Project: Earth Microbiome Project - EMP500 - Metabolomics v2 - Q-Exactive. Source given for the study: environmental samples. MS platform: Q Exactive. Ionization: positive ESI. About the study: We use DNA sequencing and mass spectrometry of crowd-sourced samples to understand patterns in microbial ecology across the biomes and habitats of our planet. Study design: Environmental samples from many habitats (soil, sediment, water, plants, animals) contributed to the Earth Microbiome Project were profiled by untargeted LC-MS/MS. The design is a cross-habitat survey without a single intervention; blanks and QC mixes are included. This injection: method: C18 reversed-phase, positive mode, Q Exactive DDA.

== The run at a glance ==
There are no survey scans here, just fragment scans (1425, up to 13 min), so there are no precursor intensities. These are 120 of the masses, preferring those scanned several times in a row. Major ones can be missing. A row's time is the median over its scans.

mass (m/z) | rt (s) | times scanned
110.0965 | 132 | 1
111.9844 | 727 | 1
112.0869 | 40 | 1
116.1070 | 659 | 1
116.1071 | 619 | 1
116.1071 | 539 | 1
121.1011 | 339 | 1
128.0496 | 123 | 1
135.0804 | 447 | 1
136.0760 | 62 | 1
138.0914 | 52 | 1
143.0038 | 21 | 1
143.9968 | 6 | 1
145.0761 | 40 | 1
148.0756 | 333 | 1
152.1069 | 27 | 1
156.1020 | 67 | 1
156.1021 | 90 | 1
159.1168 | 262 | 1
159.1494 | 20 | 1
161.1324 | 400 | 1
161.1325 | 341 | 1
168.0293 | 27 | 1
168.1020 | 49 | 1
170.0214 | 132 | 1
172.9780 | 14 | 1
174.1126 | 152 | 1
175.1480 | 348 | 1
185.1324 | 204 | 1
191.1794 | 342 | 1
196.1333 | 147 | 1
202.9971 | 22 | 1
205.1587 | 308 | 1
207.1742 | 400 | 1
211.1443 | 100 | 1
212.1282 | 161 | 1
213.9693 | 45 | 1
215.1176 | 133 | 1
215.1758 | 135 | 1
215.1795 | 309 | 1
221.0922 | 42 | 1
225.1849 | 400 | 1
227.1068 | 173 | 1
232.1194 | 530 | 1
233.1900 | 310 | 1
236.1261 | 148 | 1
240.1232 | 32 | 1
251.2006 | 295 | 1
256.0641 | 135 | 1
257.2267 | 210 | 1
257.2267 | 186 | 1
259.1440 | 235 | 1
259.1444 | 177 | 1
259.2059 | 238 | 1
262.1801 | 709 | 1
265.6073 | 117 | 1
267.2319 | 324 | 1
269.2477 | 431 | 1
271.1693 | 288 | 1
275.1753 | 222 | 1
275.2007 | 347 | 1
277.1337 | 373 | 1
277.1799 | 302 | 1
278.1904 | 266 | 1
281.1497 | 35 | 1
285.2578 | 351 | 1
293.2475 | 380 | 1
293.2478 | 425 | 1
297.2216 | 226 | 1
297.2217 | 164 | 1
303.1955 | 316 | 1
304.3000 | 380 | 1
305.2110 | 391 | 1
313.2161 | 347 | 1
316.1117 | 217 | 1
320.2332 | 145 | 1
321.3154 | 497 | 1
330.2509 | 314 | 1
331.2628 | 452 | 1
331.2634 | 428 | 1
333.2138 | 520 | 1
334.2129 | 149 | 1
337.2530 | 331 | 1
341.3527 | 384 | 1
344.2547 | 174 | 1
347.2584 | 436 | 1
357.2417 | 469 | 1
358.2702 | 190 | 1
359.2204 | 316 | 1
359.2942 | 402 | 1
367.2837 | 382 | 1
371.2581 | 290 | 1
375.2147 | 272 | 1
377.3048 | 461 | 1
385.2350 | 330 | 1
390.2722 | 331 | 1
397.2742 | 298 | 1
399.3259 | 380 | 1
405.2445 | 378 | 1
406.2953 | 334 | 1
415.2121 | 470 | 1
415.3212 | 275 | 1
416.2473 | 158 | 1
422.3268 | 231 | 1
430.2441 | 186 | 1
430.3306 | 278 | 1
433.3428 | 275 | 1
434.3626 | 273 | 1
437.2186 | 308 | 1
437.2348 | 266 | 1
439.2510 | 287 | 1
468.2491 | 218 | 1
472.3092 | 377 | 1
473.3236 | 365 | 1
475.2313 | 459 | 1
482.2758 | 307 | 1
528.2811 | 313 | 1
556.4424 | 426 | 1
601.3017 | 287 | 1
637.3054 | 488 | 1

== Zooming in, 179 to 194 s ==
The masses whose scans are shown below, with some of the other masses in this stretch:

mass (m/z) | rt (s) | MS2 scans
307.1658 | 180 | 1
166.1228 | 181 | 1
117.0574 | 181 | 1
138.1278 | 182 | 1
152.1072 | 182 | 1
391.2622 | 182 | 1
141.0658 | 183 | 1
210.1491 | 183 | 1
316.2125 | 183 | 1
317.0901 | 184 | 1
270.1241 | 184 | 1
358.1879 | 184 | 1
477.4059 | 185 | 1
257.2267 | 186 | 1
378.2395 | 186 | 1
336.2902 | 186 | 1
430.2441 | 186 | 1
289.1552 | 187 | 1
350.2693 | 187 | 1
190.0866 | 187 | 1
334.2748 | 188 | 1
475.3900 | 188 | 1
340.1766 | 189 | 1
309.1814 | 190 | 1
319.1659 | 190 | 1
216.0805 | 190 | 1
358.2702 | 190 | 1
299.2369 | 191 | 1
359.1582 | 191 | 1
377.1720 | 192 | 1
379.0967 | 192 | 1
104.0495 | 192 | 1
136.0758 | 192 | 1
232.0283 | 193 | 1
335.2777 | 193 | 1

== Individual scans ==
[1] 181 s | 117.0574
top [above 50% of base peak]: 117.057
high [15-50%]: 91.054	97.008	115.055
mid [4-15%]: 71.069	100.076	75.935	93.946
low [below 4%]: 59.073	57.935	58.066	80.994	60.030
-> No annotation.

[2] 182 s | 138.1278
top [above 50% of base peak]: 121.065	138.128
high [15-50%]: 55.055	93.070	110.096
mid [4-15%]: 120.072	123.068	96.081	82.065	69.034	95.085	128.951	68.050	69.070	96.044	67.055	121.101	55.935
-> Tentative composition C9H16N+.

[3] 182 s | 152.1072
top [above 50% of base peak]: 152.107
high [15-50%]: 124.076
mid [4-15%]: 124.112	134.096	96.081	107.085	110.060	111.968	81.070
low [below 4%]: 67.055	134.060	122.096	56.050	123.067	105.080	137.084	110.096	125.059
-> Composition C9H14NO+; not identified further.
Peak formulas, by exact mass: m/z 56.050 C3H6N+ (loss of C6H8O); m/z 67.055 C5H7+ (loss of C4H7NO); m/z 81.070 C6H9+ (loss of C3H5NO); m/z 96.081 C6H10N+ (loss of C3H4O); m/z 107.085 C8H11+ (loss of CH3NO); m/z 110.060 C6H8NO+ (loss of C3H6); m/z 110.096 C7H12N+ (loss of C2H2O); m/z 122.096 C8H12N+ (loss of CH2O); m/z 124.076 C7H10NO+ (loss of C2H4); m/z 124.112 C8H14N+ (loss of CO); m/z 134.096 C9H12N+ (loss of H2O); m/z 152.107 precursor

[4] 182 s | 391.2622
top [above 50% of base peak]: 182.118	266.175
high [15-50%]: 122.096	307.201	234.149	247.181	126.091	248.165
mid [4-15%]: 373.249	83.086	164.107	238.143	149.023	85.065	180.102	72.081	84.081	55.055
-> Fragments with one fitting formula: 164.107 C10H14NO+, 126.091 C7H12NO+, 122.096 C8H12N+, 85.065 C5H9O+, 83.086 C6H11+, 72.081 C4H10N+. Tentative formulas, best first: C19H39N2O4S+, score 0.10.

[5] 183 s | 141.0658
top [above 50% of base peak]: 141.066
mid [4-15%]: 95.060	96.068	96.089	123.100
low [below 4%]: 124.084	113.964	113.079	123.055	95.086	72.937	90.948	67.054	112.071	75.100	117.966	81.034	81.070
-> Likely formula C6H8N2O2 ([M+H]+, ion C6H9N2O2+).
Peak formulas, by exact mass: m/z 67.054 C5H7+ (loss of CH2N2O2); m/z 81.034 C5H5O+ (loss of CH4N2O); m/z 95.060 C5H7N2+ (loss of CH2O2); m/z 123.055 C6H7N2O+ (loss of H2O); m/z 141.066 precursor

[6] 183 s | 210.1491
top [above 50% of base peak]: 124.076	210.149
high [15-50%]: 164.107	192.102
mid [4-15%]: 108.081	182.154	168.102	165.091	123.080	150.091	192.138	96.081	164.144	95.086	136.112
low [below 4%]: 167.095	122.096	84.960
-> Composition C12H20NO2+; not identified further.
Peak formulas, by exact mass: m/z 95.086 C7H11+; m/z 96.081 C6H10N+; m/z 108.081 C7H10N+; m/z 123.080 C8H11O+ (loss of C4H9NO); m/z 124.076 C7H10NO+ (loss of C5H10O); m/z 136.112 C9H14N+ (loss of C3H6O2); m/z 150.091 C9H12NO+ (loss of C3H8O); m/z 164.107 C10H14NO+ (loss of C2H6O); m/z 164.144 C11H18N+ (loss of CH2O2); m/z 165.091 C10H13O2+ (loss of C2H7N); m/z 168.102 C9H14NO2+ (loss of C3H6); m/z 182.154 C11H20NO+ (loss of CO); m/z 192.138 C12H18NO+ (loss of H2O); m/z 210.149 precursor

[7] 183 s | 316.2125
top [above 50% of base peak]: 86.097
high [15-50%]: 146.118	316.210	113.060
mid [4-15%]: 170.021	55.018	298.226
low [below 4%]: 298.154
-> Likely formula C16H29NO5 ([M+H]+, ion C16H30NO5+). This scan alone may not settle the call.
Ranked candidates for C16H29NO5 [M+H]+: 0.08 CC(C)CC(NC(=O)CCCCCCCCC(=O)O)C(=O)O (in silico); 0.04 CCC(C)C(NC(=O)CCCCCCCCC(=O)O)C(=O)O (in silico); 0.88 not listed
Peak formulas, by exact mass: m/z 55.018 C3H3O+; m/z 86.097 C5H12N+; m/z 113.060 C6H9O2+; m/z 146.118 C7H16NO2+; m/z 316.210 precursor

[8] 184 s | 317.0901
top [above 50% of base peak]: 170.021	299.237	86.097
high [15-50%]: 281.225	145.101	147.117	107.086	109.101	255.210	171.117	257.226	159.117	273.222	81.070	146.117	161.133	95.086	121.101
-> Fragments with one fitting formula: 146.117 C7H16NO2+, 109.101 C8H13+, 107.086 C8H11+, 95.086 C7H11+, 86.097 C5H12N+, 81.070 C6H9+. Commonly read as 86.097 (leucine or isoleucine immonium), though other structures fit.

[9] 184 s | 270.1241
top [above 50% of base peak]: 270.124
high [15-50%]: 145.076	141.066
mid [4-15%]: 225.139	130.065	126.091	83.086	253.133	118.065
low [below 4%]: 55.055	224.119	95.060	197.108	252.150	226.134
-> Tentative composition C15H16N3O2+.
Peak formulas, by exact mass: m/z 55.055 C4H7+; m/z 83.086 C6H11+; m/z 118.065 C8H8N+; m/z 126.091 C7H12NO+; m/z 130.065 C9H8N+; m/z 141.066 C6H9N2O2+; m/z 145.076 C9H9N2+; m/z 270.124 precursor

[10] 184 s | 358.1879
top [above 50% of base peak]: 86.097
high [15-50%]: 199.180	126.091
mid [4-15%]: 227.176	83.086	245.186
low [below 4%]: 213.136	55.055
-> Fragments with one fitting formula: 126.091 C7H12NO+, 86.097 C5H12N+, 83.086 C6H11+. Commonly read as 86.097 (leucine or isoleucine immonium), though other structures fit.

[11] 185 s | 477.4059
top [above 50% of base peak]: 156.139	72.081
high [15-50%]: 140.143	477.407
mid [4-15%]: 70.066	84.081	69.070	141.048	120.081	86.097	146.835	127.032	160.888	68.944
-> Tentative formulas, best first: C29H53N2O3+, score 0.73. If right, neutral C29H52N2O3, [M+H]+. Assuming C29H53N2O3+: assigned ions: 156.139 C9H18NO+, 140.143 C9H18N+, 120.081 C8H10N+, 86.097 C5H12N+, 84.081 C5H10N+, 72.081 C4H10N+, 70.066 C4H8N+, 69.070 C5H9+.

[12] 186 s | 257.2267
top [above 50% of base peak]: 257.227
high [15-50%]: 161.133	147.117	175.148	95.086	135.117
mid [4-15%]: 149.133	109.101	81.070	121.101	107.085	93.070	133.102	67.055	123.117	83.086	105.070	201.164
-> The ion is best explained as C19H29+.
Peak formulas, by exact mass: m/z 67.055 C5H7+; m/z 81.070 C6H9+; m/z 83.086 C6H11+; m/z 93.070 C7H9+; m/z 95.086 C7H11+; m/z 105.070 C8H9+; m/z 107.085 C8H11+; m/z 109.101 C8H13+; m/z 123.117 C9H15+; m/z 149.133 C11H17+; m/z 161.133 C12H17+ (loss of C7H12); m/z 175.148 C13H19+ (loss of C6H10); m/z 201.164 C15H21+ (loss of C4H8); m/z 257.227 precursor

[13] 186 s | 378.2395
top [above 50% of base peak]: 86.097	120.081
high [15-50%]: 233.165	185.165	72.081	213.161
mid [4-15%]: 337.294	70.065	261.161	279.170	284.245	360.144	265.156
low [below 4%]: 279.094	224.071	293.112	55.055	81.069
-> Likely formula C20H31N3O4 ([M+H]+, ion C20H32N3O4+).
Ranked candidates for C20H31N3O4 [M+H]+: 0.23 Ile-Phe-Val, CCC(C)C(N)C(=O)NC(Cc1ccccc1)C(=O)NC(C(=O)O)C(C)C; 0.05 Leu-Phe-Val, CC(C)CC(N)C(=O)NC(Cc1ccccc1)C(=O)NC(C(=O)O)C(C)C; 0.04 Leu-Val-Phe, CC(C)CC(N)C(=O)NC(C(=O)NC(Cc1ccccc1)C(=O)O)C(C)C; 0.68 not listed
Peak formulas, by exact mass: m/z 70.065 C4H8N+; m/z 72.081 C4H10N+; m/z 86.097 C5H12N+; m/z 120.081 C8H10N+; m/z 185.165 C10H21N2O+; m/z 233.165 C14H21N2O+; m/z 261.161 C15H21N2O2+; m/z 265.156 C14H21N2O3+; m/z 279.170 C15H23N2O3+ (loss of C5H9NO)

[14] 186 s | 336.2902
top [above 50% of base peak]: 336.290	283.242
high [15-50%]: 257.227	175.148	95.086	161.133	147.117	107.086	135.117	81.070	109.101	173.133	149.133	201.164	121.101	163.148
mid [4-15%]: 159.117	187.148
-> Composition C21H38NO2+; not identified further.
Peak formulas, by exact mass: m/z 81.070 C6H9+; m/z 95.086 C7H11+; m/z 107.086 C8H11+; m/z 109.101 C8H13+; m/z 149.133 C11H17+; m/z 159.117 C12H15+; m/z 161.133 C12H17+; m/z 163.148 C12H19+; m/z 173.133 C13H17+; m/z 175.148 C13H19+; m/z 257.227 C19H29+; m/z 283.242 C21H31+ (loss of 2 H2O + NH3); m/z 336.290 precursor

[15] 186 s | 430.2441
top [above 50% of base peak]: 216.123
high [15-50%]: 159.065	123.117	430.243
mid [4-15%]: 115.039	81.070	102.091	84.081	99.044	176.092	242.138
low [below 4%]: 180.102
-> Likely COC(=O)CCC(=O)OCCN1C(C)(C)CC(OC(=O)CCC(=O)OC)CC1(C)C (C21H35NO8, [M+H]+). Class: Carboxylic acids and derivatives.
Ranked candidates for C21H35NO8 [M+H]+: 0.78 COC(=O)CCC(=O)OCCN1C(C)(C)CC(OC(=O)CCC(=O)OC)CC1(C)C; 0.22 not listed
Peak formulas, by exact mass: m/z 81.070 C6H9+; m/z 84.081 C5H10N+ tetrahydropyridinium (piperidine type); m/z 99.044 C5H7O2+; m/z 102.091 C5H12NO+; m/z 115.039 C5H7O3+ (piece *C(=O)CCC(=O)OC); m/z 123.117 C9H15+; m/z 159.065 C7H11O4+ (piece *CCOC(=O)CCC(=O)OC); m/z 176.092 C7H14NO4+; m/z 216.123 C10H18NO4+; m/z 242.138 C12H20NO4+; m/z 430.243 precursor

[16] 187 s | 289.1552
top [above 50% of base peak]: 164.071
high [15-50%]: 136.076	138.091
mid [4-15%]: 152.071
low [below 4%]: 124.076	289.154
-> Composition C16H21N2O3+; not identified further.
Peak formulas, by exact mass: m/z 136.076 C8H10NO+; m/z 138.091 C8H12NO+; m/z 152.071 C8H10NO2+; m/z 164.071 C9H10NO2+; m/z 289.154 precursor

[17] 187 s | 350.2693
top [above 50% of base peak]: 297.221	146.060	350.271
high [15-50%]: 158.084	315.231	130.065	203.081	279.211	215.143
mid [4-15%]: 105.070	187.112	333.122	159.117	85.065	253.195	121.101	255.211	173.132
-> Fragments with one fitting formula: 173.132 C13H17+, 130.065 C9H8N+, 105.070 C8H9+, 85.065 C5H9O+. Commonly read as 130.065 (indole methylene), though other structures fit.

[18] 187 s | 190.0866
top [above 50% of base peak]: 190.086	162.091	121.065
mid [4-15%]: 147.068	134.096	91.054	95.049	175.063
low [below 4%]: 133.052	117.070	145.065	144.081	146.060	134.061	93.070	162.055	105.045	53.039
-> Composition C11H12NO2+; not identified further.
Peak formulas, by exact mass: m/z 91.054 C7H7+ (loss of C4H5NO2); m/z 95.049 C6H7O+ (loss of C5H5NO); m/z 117.070 C9H9+ (loss of C2H3NO2); m/z 121.065 C8H9O+ (loss of C3H3NO); m/z 134.096 C9H12N+ (loss of C2O2); m/z 145.065 C10H9O+ (loss of CH3NO); m/z 147.068 C9H9NO+•; m/z 162.091 C10H12NO+ (loss of CO); m/z 190.086 precursor

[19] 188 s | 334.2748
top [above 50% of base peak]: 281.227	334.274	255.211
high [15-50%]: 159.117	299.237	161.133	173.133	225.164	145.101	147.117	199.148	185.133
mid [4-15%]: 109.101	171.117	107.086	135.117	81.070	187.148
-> Composition C21H36NO2+; not identified further. Class: Steroids and steroid derivatives.
Peak formulas, by exact mass: m/z 81.070 C6H9+; m/z 107.086 C8H11+; m/z 109.101 C8H13+; m/z 159.117 C12H15+; m/z 161.133 C12H17+; m/z 171.117 C13H15+; m/z 173.133 C13H17+; m/z 187.148 C14H19+; m/z 255.211 C19H27+; m/z 281.227 C21H29+ (loss of 2 H2O + NH3); m/z 299.237 C21H31O+ (loss of H2O + NH3); m/z 334.274 precursor

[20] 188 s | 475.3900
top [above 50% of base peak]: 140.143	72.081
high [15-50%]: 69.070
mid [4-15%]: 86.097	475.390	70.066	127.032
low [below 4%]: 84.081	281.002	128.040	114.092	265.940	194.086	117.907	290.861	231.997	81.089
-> Tentative formulas, best first: C29H51N2O3+, score 0.84. If right, neutral C29H50N2O3, [M+H]+. Assuming C29H51N2O3+: fragment formulas: 140.143 C9H18N+, 86.097 C5H12N+, 72.081 C4H10N+, 70.066 C4H8N+, 69.070 C5H9+.

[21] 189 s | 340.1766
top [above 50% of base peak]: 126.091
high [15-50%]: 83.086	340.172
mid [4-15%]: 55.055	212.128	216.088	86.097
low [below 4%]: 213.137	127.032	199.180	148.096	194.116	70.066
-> Tentative composition C17H26NO6+.
Peak formulas, by exact mass: m/z 55.055 C4H7+; m/z 83.086 C6H11+; m/z 86.097 C5H12N+; m/z 126.091 C7H12NO+; m/z 212.128 C11H18NO3+; m/z 216.088 C9H14NO5+; m/z 340.172 precursor

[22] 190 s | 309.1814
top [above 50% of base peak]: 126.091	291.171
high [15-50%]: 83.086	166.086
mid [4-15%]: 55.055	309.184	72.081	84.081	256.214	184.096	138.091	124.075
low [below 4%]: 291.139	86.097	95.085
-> Tentative composition C16H25N2O4+. This scan alone may not settle the call.
Peak formulas, by exact mass: m/z 55.055 C4H7+; m/z 72.081 C4H10N+; m/z 83.086 C6H11+; m/z 84.081 C5H10N+; m/z 124.075 C7H10NO+; m/z 126.091 C7H12NO+; m/z 138.091 C8H12NO+; m/z 166.086 C9H12NO2+; m/z 184.096 C9H14NO3+; m/z 291.171 C16H23N2O3+ (loss of H2O); m/z 309.184 precursor

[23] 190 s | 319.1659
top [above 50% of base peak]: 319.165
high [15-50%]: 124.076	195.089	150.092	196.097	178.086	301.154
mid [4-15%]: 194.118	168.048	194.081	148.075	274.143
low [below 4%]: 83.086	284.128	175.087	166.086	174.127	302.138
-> Composition C17H23N2O4+; not identified further.
Peak formulas, by exact mass: m/z 83.086 C6H11+; m/z 124.076 C7H10NO+; m/z 148.075 C9H10NO+; m/z 150.092 C9H12NO+; m/z 166.086 C9H12NO2+; m/z 174.127 C12H16N+; m/z 175.087 C10H11N2O+; m/z 178.086 C10H12NO2+; m/z 194.081 C10H12NO3+; m/z 194.118 C11H16NO2+; m/z 195.089 C10H13NO3+•; m/z 196.097 C10H14NO3+; m/z 274.143 C16H20NO3+ (loss of CH3NO); m/z 284.128 C17H18NO3+ (loss of H2O + NH3); m/z 302.138 C17H20NO4+ (loss of NH3); m/z 319.165 precursor

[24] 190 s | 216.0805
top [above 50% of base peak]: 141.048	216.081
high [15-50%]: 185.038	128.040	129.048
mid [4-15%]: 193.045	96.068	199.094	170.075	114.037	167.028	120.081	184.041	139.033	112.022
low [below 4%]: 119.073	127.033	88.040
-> Tentatively Ovothiol B, CNC(Cc1c(S)ncn1C)C(=O)O (C8H13N3O2S, [M+H]+). Class: Carboxylic acids and derivatives.
Ranked candidates for C8H13N3O2S [M+H]+: 0.55 Ovothiol B, CNC(Cc1c(S)ncn1C)C(=O)O; 0.45 not listed
Peak formulas, by exact mass: m/z 112.022 C5H6NS+; m/z 114.037 C5H8NS+; m/z 120.081 C8H10N+ (loss of H4N2O2S); m/z 129.048 C5H9N2S+ (loss of C3H5NO2); m/z 139.033 C6H7N2S+ (loss of C2H7NO2); m/z 141.048 C6H9N2S+ (loss of C2H5NO2); m/z 167.028 C7H7N2OS+; m/z 170.075 C7H12N3S+ (loss of CH2O2); m/z 185.038 C7H9N2O2S+ (loss of CH5N); m/z 216.081 precursor

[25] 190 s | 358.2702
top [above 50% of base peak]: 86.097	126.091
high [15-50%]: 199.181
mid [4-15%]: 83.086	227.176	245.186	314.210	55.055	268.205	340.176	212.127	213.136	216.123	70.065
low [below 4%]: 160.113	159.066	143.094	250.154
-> Tentatively Leu-Leu-Ile, CCC(C)C(NC(=O)C(CC(C)C)NC(=O)C(N)CC(C)C)C(=O)O or a related isomer (C18H35N3O4, [M+H]+).
Peak formulas, by exact mass: m/z 55.055 C4H7+; m/z 70.065 C4H8N+; m/z 83.086 C6H11+; m/z 86.097 C5H12N+; m/z 126.091 C7H12NO+; m/z 199.181 C11H23N2O+; m/z 216.123 C10H18NO4+; m/z 227.176 C12H23N2O2+; m/z 245.186 C12H25N2O3+

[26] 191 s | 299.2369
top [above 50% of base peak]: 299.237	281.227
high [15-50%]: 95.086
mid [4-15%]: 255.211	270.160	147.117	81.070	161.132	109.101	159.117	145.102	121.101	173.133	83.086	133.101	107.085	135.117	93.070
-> Composition C21H31O+; not identified further. Class: Steroids and steroid derivatives.
Peak formulas, by exact mass: m/z 81.070 C6H9+; m/z 83.086 C6H11+; m/z 93.070 C7H9+; m/z 95.086 C7H11+; m/z 107.085 C8H11+; m/z 109.101 C8H13+; m/z 159.117 C12H15+; m/z 161.132 C12H17+; m/z 173.133 C13H17+; m/z 255.211 C19H27+ (loss of C2H4O); m/z 281.227 C21H29+ (loss of H2O); m/z 299.237 precursor

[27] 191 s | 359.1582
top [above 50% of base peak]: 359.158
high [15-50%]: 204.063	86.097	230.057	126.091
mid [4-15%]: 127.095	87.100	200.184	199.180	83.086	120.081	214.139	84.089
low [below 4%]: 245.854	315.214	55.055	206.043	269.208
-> Tentative composition C17H24N2NaO5+.
Peak formulas, by exact mass: m/z 55.055 C4H7+; m/z 83.086 C6H11+; m/z 86.097 C5H12N+; m/z 120.081 C8H10N+; m/z 126.091 C7H12NO+; m/z 204.063 C9H11NNaO3+; m/z 206.043 C8H9NNaO4+; m/z 359.158 precursor

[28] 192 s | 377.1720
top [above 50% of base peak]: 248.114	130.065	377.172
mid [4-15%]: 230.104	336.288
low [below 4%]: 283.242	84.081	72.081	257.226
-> Fragments with one fitting formula: 130.065 C9H8N+. Commonly read as 130.065 (indole methylene), though other structures fit.

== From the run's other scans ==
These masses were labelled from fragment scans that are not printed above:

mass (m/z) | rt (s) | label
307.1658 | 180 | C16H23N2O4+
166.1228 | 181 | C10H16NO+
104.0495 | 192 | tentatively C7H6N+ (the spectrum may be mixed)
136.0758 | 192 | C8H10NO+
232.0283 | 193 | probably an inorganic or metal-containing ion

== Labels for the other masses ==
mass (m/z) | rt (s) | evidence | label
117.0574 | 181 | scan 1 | not assigned
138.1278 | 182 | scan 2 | tentatively C9H16N+
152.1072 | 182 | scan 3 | C9H14NO+
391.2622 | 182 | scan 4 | not assigned
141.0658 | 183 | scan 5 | probably C6H8N2O2 [M+H]+
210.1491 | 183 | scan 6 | C12H20NO2+
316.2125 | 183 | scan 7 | probably C16H29NO5 [M+H]+
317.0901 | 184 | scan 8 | not assigned
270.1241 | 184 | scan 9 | tentatively C15H16N3O2+
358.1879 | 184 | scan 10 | not assigned
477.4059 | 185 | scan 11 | not assigned
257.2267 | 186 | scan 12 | C19H29+
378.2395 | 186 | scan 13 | probably C20H31N3O4 [M+H]+
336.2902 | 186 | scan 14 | C21H38NO2+
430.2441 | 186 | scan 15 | likely COC(=O)CCC(=O)OCCN1C(C)(C)CC(OC(=O)CCC(=O)OC)CC1(C)C, C21H35NO8 [M+H]+, usually a lab contaminant
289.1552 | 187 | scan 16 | C16H21N2O3+
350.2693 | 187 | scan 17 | not assigned
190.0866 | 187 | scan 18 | C11H12NO2+
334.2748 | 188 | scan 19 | C21H36NO2+
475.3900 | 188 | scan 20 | not assigned
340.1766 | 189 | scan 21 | tentatively C17H26NO6+
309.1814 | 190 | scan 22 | tentatively C16H25N2O4+
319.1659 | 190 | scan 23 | C17H23N2O4+
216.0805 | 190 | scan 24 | tentatively Ovothiol B, C8H13N3O2S [M+H]+
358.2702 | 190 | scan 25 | tentatively Leu-Leu-Ile or an isomer, C18H35N3O4 [M+H]+
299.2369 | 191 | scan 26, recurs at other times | C21H31O+ (perhaps background, or a peak's tail)
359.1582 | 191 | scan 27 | tentatively C17H24N2NaO5+
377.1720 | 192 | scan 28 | not assigned
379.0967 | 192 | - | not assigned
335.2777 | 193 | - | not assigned